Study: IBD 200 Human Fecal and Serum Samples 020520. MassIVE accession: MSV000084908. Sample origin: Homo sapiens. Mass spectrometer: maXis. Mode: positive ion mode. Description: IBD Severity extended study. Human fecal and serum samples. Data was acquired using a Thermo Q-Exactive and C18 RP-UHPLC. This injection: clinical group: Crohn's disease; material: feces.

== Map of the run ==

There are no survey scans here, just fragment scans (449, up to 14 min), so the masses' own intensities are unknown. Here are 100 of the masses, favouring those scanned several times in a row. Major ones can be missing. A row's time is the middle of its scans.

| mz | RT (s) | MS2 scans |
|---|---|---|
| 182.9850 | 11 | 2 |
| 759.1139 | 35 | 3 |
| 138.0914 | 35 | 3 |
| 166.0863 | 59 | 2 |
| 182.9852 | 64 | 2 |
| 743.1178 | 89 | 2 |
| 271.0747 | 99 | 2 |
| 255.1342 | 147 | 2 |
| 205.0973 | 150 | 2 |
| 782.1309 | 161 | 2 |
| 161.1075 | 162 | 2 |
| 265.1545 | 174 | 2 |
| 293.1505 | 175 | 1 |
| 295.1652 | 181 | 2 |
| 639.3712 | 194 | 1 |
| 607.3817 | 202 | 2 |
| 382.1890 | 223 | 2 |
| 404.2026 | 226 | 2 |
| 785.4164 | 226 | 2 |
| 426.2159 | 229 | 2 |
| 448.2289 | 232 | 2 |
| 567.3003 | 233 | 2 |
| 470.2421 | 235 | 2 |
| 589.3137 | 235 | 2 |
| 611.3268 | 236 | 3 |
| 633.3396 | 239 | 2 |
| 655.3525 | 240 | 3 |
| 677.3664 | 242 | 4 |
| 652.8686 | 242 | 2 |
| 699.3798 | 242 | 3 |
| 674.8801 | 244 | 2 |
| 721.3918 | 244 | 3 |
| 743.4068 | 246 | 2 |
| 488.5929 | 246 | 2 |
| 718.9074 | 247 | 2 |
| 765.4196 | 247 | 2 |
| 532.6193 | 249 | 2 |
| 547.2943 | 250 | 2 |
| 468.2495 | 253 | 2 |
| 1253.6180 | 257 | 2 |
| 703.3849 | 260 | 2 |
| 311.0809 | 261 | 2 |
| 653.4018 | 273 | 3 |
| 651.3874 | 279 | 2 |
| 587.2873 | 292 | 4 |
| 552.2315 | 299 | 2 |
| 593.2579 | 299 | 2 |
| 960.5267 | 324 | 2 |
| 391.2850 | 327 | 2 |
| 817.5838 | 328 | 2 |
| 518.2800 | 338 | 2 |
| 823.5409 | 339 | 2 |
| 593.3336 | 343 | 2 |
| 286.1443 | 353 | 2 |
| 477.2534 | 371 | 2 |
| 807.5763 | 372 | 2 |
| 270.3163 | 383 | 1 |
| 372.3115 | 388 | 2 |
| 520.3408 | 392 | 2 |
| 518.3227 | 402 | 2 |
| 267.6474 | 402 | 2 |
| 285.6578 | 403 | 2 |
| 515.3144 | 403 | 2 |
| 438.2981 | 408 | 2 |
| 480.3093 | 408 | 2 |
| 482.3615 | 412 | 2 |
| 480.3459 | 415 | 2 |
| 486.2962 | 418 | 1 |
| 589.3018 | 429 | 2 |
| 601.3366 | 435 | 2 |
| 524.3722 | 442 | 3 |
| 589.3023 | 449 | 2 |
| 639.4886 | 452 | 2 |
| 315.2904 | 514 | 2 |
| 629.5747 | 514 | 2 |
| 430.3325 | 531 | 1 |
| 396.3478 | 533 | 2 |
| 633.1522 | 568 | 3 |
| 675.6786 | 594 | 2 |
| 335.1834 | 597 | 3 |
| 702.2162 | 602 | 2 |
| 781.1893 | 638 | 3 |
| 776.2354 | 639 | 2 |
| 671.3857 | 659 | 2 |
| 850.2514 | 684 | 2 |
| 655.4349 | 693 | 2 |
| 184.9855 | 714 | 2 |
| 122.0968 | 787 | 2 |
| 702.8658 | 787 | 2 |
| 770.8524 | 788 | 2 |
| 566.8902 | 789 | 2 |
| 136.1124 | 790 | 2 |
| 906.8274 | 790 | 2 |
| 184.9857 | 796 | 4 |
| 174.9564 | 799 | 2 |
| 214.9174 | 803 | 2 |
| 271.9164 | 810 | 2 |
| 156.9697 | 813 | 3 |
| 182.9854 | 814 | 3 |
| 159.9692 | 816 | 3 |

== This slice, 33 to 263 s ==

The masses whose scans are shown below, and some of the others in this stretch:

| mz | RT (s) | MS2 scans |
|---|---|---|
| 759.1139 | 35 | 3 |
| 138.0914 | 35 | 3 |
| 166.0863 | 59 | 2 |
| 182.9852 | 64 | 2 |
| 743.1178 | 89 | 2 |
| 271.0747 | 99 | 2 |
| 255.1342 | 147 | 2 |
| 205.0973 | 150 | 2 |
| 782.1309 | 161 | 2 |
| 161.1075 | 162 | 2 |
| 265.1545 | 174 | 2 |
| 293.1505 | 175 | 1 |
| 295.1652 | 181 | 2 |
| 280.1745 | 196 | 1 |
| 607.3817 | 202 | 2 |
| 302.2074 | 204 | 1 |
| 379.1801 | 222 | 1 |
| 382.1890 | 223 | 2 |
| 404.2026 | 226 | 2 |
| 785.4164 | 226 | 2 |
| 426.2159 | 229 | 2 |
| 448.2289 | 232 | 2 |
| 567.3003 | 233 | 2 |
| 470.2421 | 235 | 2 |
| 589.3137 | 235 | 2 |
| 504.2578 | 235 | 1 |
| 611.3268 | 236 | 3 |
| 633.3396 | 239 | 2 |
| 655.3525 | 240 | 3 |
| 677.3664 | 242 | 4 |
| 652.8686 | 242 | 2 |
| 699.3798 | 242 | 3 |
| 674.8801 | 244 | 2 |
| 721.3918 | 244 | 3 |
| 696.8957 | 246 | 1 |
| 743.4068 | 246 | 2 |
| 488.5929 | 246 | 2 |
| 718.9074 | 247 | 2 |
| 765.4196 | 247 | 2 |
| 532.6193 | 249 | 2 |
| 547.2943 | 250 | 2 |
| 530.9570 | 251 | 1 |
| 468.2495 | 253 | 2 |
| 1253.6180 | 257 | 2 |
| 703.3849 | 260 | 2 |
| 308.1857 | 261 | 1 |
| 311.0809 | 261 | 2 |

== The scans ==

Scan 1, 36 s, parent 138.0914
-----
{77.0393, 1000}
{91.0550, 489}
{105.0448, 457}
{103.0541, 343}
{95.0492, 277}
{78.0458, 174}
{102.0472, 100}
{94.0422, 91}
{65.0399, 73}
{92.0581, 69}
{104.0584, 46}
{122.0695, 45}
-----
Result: The ion is C8H12NO+. Estimated probability 1.00.
Fragment ions: 103.0541 C8H7+; 102.0472 C8H6+•; 95.0492 C6H7O+; 91.0550 C7H7+; 78.0458 C6H6+•; 77.0393 C6H5+

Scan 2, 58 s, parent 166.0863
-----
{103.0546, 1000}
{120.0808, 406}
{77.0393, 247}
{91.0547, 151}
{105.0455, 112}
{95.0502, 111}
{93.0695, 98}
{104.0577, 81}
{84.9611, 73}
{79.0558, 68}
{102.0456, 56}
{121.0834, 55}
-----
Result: [M+H]+ of Phenylalanine (C9H11NO2); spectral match. NC(Cc1ccccc1)C(=O)O.
Fragment ions: 120.0808 C8H10N+ phenylalanine immonium; 103.0546 C8H7+; 93.0695 C7H9+; 91.0547 C7H7+ benzyl/tropylium; 77.0393 C6H5+ phenyl

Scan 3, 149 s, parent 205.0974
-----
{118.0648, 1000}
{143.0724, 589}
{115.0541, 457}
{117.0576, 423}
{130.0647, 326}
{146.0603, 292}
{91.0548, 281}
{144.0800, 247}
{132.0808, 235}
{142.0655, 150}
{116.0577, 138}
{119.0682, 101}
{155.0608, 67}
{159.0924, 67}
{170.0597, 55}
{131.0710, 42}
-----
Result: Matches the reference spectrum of Tryptophan. Formula C11H12N2O2, ion [M+H]+, structure [nH]1cc(CC(N)C(=O)O)c2ccccc12. (Organoheterocyclic compounds / Indoles and derivatives).
Fragment ions: 170.0597 C11H8NO+; 159.0924 C10H11N2+ tryptophan immonium; 155.0608 C10H7N2+; 146.0603 C9H8NO+; 144.0800 C10H10N+; 143.0724 C10H9N+•; 142.0655 C10H8N+; 132.0808 C9H10N+; 130.0647 C9H8N+ indolylmethyl (quinolinium); 118.0648 C8H8N+; 117.0576 C8H7N+•; 115.0541 C9H7+; 91.0548 C7H7+

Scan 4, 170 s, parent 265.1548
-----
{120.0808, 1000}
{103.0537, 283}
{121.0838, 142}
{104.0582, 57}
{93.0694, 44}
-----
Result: C14H20N2O3, [M+H]+: Phenylalanylvaline or an isomer (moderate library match). CC(C)C(NC(=O)C(N)Cc1ccccc1)C(=O)O.
Fragment ions: 120.0808 C8H10N+; 103.0537 C8H7+

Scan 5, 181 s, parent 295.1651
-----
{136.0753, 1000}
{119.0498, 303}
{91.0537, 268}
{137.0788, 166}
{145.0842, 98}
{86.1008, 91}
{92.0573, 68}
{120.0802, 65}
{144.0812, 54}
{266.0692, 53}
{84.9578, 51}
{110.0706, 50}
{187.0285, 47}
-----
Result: H-Tyr-Leu-OH, CC(C)CC(NC(=O)C(N)Cc1ccc(O)cc1)C(=O)O or a close isomer (C15H22N2O4, [M+H]+). Estimated probability 0.93. Class: Carboxylic acids and derivatives.
Fragment ions: 144.0812 C10H10N+; 136.0753 C8H10NO+; 120.0802 C8H10N+; 119.0498 C8H7O+; 91.0537 C7H7+
Structure candidates for C15H22N2O4 [M+H]+, most likely first: 0.39 H-Tyr-Leu-OH, CC(C)CC(NC(=O)C(N)Cc1ccc(O)cc1)C(=O)O; 0.09 H-Tyr-Ile-OH, CCC(C)C(NC(=O)C(N)Cc1ccc(O)cc1)C(=O)O; 0.52 something else

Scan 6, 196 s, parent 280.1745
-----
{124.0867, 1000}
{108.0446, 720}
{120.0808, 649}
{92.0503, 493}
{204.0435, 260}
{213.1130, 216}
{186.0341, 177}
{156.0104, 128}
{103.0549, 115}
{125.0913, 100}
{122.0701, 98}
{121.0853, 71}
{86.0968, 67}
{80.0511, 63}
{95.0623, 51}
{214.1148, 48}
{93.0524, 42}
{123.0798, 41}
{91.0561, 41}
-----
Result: Likely formula C15H22N2O3 ([M+H]+, ion C15H23N2O3+). Estimated probability 0.87. Class: Carboxylic acids and derivatives. The selected precursor is its M+1 isotope peak.

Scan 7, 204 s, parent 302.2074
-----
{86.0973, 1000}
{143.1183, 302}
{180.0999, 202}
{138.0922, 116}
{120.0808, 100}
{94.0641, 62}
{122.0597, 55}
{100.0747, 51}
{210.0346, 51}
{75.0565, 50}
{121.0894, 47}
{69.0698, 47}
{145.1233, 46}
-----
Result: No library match. No formula scored well. Fragments with one fitting formula: 143.1183 C7H15N2O+, 138.0922 C8H12NO+, 120.0808 C8H10N+.

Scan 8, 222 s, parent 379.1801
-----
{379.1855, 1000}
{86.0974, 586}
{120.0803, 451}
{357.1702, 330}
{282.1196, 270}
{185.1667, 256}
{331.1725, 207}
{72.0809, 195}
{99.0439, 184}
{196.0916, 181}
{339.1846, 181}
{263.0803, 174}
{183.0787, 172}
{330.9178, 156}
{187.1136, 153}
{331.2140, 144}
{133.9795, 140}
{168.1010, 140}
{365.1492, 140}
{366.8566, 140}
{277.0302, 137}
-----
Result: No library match. No formula scored well. Fragments with one fitting formula: 120.0803 C8H10N+, 72.0809 C4H10N+.

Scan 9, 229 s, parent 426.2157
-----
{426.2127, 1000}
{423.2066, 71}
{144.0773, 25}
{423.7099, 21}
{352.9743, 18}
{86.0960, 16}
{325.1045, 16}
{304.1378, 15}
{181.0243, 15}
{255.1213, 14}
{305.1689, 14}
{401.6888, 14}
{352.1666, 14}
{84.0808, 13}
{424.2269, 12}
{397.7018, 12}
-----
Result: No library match. No formula scored well. Fragments with one fitting formula: 86.0960 C5H12N+, 84.0808 C5H10N+.

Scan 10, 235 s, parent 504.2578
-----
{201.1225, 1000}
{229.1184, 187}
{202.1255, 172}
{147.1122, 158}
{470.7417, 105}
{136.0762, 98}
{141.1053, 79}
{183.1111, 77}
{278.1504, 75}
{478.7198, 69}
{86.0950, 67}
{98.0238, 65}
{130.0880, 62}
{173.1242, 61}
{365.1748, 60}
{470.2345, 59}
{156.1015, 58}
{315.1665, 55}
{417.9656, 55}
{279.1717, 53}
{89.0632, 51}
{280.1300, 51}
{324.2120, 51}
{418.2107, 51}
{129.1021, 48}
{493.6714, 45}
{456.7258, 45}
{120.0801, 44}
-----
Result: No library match. No formula scored well. Fragments with one fitting formula: 147.1122 C6H15N2O2+, 136.0762 C8H10NO+, 98.0238 C4H4NO2+.

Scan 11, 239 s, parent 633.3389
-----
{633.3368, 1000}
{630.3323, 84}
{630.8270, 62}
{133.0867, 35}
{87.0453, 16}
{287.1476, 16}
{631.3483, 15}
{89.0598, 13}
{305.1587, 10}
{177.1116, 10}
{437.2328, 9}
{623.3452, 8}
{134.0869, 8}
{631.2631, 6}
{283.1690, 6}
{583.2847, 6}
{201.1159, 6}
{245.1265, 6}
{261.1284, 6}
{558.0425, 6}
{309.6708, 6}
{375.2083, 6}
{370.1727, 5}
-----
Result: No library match. No formula scored well. Fragments with one fitting formula: 133.0867 C6H13O3+, 89.0598 C4H9O2+.

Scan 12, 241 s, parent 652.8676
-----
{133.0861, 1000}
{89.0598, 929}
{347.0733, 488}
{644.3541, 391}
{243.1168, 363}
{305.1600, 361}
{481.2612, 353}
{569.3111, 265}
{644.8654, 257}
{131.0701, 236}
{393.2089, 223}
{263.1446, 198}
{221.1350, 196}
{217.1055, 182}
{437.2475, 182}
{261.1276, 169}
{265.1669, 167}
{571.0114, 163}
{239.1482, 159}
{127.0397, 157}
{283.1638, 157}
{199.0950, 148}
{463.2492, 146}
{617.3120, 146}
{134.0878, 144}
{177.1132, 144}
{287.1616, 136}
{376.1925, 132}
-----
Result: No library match. No formula scored well. Fragments with one fitting formula: 133.0861 C6H13O3+, 127.0397 C6H7O3+, 89.0598 C4H9O2+.

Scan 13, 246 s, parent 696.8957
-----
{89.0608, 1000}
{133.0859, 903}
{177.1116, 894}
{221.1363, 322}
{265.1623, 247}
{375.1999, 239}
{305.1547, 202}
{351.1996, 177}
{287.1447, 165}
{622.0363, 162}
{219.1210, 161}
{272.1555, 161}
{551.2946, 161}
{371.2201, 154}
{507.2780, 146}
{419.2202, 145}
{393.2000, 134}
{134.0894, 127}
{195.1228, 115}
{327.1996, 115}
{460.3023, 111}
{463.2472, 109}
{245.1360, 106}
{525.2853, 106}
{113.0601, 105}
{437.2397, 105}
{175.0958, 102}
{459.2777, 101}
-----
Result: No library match. No formula scored well. Fragments with one fitting formula: 133.0859 C6H13O3+, 113.0601 C6H9O2+.

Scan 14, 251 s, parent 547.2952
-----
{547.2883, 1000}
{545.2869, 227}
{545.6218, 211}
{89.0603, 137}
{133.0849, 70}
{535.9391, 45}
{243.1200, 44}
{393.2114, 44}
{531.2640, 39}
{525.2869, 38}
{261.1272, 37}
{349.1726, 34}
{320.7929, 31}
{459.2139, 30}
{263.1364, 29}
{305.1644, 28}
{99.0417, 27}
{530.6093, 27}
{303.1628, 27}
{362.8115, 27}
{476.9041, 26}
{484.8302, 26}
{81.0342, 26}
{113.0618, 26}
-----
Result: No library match. No formula scored well. Fragments with one fitting formula: 89.0603 C4H9O2+, 81.0342 C5H5O+.

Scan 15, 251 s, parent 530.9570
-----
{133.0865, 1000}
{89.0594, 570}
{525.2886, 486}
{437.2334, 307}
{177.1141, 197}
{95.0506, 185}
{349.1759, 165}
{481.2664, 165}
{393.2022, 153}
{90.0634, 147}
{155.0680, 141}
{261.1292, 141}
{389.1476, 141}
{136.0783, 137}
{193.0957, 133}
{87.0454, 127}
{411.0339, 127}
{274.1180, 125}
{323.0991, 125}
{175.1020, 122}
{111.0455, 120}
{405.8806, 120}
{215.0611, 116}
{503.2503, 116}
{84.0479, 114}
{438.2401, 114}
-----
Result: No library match. No formula scored well. Fragments with one fitting formula: 133.0865 C6H13O3+, 89.0594 C4H9O2+.

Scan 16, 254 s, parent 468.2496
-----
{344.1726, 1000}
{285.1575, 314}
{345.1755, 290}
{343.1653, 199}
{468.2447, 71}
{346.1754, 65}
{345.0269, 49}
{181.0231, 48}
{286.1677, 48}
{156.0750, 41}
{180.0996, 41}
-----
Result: The ion is C26H34N3O5+. Possibly formed in the source. Estimated probability 0.93.
Fragment ions: 468.2447 C26H34N3O5+ (precursor); 344.1726 C19H24N2O4+•; 343.1653 C19H23N2O4+; 285.1575 C14H23NO5+•

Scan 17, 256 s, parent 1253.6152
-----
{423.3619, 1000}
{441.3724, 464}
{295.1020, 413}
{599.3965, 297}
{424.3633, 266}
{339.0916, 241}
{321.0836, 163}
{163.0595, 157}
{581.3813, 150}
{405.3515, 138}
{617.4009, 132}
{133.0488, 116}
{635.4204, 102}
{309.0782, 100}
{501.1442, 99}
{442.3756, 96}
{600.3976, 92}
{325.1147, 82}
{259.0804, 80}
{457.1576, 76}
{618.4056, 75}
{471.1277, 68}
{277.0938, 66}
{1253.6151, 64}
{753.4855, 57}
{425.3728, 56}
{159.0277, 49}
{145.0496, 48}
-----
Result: Likely formula C59H96O28 ([M+H]+, ion C59H97O28+). Estimated probability 0.87.
Fragment ions: 1253.6151 C59H97O28+ (precursor); 501.1442 C18H29O16+; 471.1277 C24H23O10+; 441.3724 C30H49O2+; 423.3619 C30H47O+; 405.3515 C30H45+; 339.0916 C12H19O11+; 325.1147 C12H21O10+; 295.1020 C11H19O9+; 259.0804 C11H15O7+; 163.0595 C6H11O5+; 145.0496 C6H9O4+; 133.0488 C5H9O4+

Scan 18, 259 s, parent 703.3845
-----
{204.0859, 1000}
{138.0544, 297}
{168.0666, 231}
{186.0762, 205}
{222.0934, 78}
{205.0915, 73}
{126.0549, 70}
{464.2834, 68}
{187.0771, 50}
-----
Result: The ion is C34H59N2O11S+.

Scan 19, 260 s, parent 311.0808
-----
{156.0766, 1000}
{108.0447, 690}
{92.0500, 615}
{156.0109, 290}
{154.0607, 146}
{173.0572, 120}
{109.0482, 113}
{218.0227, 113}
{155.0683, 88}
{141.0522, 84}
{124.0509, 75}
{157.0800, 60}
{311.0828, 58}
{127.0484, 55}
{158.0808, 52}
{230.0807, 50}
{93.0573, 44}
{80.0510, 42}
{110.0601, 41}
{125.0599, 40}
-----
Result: C12H14N4O4S, seen as [M+H]+. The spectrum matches Sulfadimethoxine, COc1cc(NS(=O)(=O)c2ccc(N)cc2)nc(OC)n1 (MSI level 2). Could also be Sulfadoxine (COc1ncnc(NS(=O)(=O)c2ccc(N)cc2)c1OC).
Fragment ions: 311.0828 C12H15N4O4S+ (precursor); 218.0227 C6H8N3O4S+; 156.0766 C6H10N3O2+; 156.0109 C6H6NO2S+; 154.0607 C6H8N3O2+; 125.0599 C7H9O2+; 124.0509 C5H6N3O+; 110.0601 C6H8NO+; 108.0447 C6H6NO+; 92.0500 C6H6N+

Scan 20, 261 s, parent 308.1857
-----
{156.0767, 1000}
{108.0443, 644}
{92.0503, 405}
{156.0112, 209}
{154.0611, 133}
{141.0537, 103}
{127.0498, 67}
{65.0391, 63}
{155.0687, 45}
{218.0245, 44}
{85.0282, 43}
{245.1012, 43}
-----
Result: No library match. No formula scored well. Fragments with one fitting formula: 92.0503 C6H6N+, 65.0391 C5H5+.

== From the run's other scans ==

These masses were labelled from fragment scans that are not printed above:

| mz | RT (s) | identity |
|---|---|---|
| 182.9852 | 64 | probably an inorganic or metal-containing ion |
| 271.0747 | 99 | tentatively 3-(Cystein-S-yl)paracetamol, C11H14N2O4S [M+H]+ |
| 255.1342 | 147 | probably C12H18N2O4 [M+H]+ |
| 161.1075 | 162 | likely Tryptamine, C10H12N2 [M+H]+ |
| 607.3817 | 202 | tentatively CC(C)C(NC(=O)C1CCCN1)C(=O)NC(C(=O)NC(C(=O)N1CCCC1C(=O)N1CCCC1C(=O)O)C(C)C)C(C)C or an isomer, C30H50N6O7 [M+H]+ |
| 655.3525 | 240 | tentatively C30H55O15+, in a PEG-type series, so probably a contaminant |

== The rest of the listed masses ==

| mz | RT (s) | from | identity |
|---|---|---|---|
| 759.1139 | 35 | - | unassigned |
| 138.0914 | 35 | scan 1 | C8H12NO+ |
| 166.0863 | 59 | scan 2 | putatively Phenylalanine, C9H11NO2 [M+H]+ |
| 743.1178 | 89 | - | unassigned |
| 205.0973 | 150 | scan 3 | putatively Tryptophan, C11H12N2O2 [M+H]+ |
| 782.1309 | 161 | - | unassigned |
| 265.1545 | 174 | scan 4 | tentatively Phenylalanylvaline or an isomer, C14H20N2O3 [M+H]+ |
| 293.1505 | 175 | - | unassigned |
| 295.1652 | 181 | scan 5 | H-Tyr-Leu-OH or an isomer, C15H22N2O4 [M+H]+ |
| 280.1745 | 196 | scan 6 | perhaps an isotope peak of C15H23N2O3+ |
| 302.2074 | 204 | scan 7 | unassigned |
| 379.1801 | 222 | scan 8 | unassigned |
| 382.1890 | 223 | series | likely a PEG-type polymer or detergent, in a series with steps of C2H4O |
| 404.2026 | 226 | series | likely a PEG-type polymer or detergent, in a series with steps of C2H4O |
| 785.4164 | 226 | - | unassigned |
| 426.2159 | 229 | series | likely a PEG-type polymer or detergent, in a series with steps of C2H4O |
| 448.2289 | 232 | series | likely a PEG-type polymer or detergent, in a series with steps of C2H4O |
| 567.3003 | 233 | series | likely a PEG-type polymer or detergent, in a series with steps of C2H4O |
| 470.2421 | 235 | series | likely a PEG-type polymer or detergent, in a series with steps of C2H4O |
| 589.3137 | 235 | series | likely a PEG-type polymer or detergent, in a series with steps of C2H4O |
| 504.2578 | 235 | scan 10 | unassigned |
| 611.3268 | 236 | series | likely a PEG-type polymer or detergent, in a series with steps of C2H4O |
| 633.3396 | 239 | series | likely a PEG-type polymer or detergent, in a series with steps of C2H4O |
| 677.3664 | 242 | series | likely a PEG-type polymer or detergent, in a series with steps of C2H4O |
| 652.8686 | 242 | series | likely a PEG-type polymer or detergent, in a series with steps of C2H4O |
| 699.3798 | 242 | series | likely a PEG-type polymer or detergent, in a series with steps of C2H4O |
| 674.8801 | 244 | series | likely a PEG-type polymer or detergent, in a series with steps of C2H4O |
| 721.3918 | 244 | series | likely a PEG-type polymer or detergent, in a series with steps of C2H4O |
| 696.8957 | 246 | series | likely a PEG-type polymer or detergent, in a series with steps of C2H4O |
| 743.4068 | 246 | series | likely a PEG-type polymer or detergent, in a series with steps of C2H4O |
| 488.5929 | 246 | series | likely a PEG-type polymer or detergent, in a series with steps of C2H4O |
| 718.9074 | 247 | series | likely a PEG-type polymer or detergent, in a series with steps of C2H4O |
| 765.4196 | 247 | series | likely a PEG-type polymer or detergent, in a series with steps of C2H4O |
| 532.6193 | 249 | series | likely a PEG-type polymer or detergent, in a series with steps of C2H4O |
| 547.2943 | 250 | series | likely a PEG-type polymer or detergent, in a series with steps of C2H4O |
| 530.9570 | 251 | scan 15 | unassigned |
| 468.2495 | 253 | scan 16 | probably C26H34N3O5+ |
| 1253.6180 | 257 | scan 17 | probably C59H96O28 [M+H]+ |
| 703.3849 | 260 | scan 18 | probably C34H59N2O11S+ |
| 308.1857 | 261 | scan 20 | unassigned |
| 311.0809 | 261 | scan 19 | putatively Sulfadimethoxine or an isomer, C12H14N4O4S [M+H]+, often an added standard |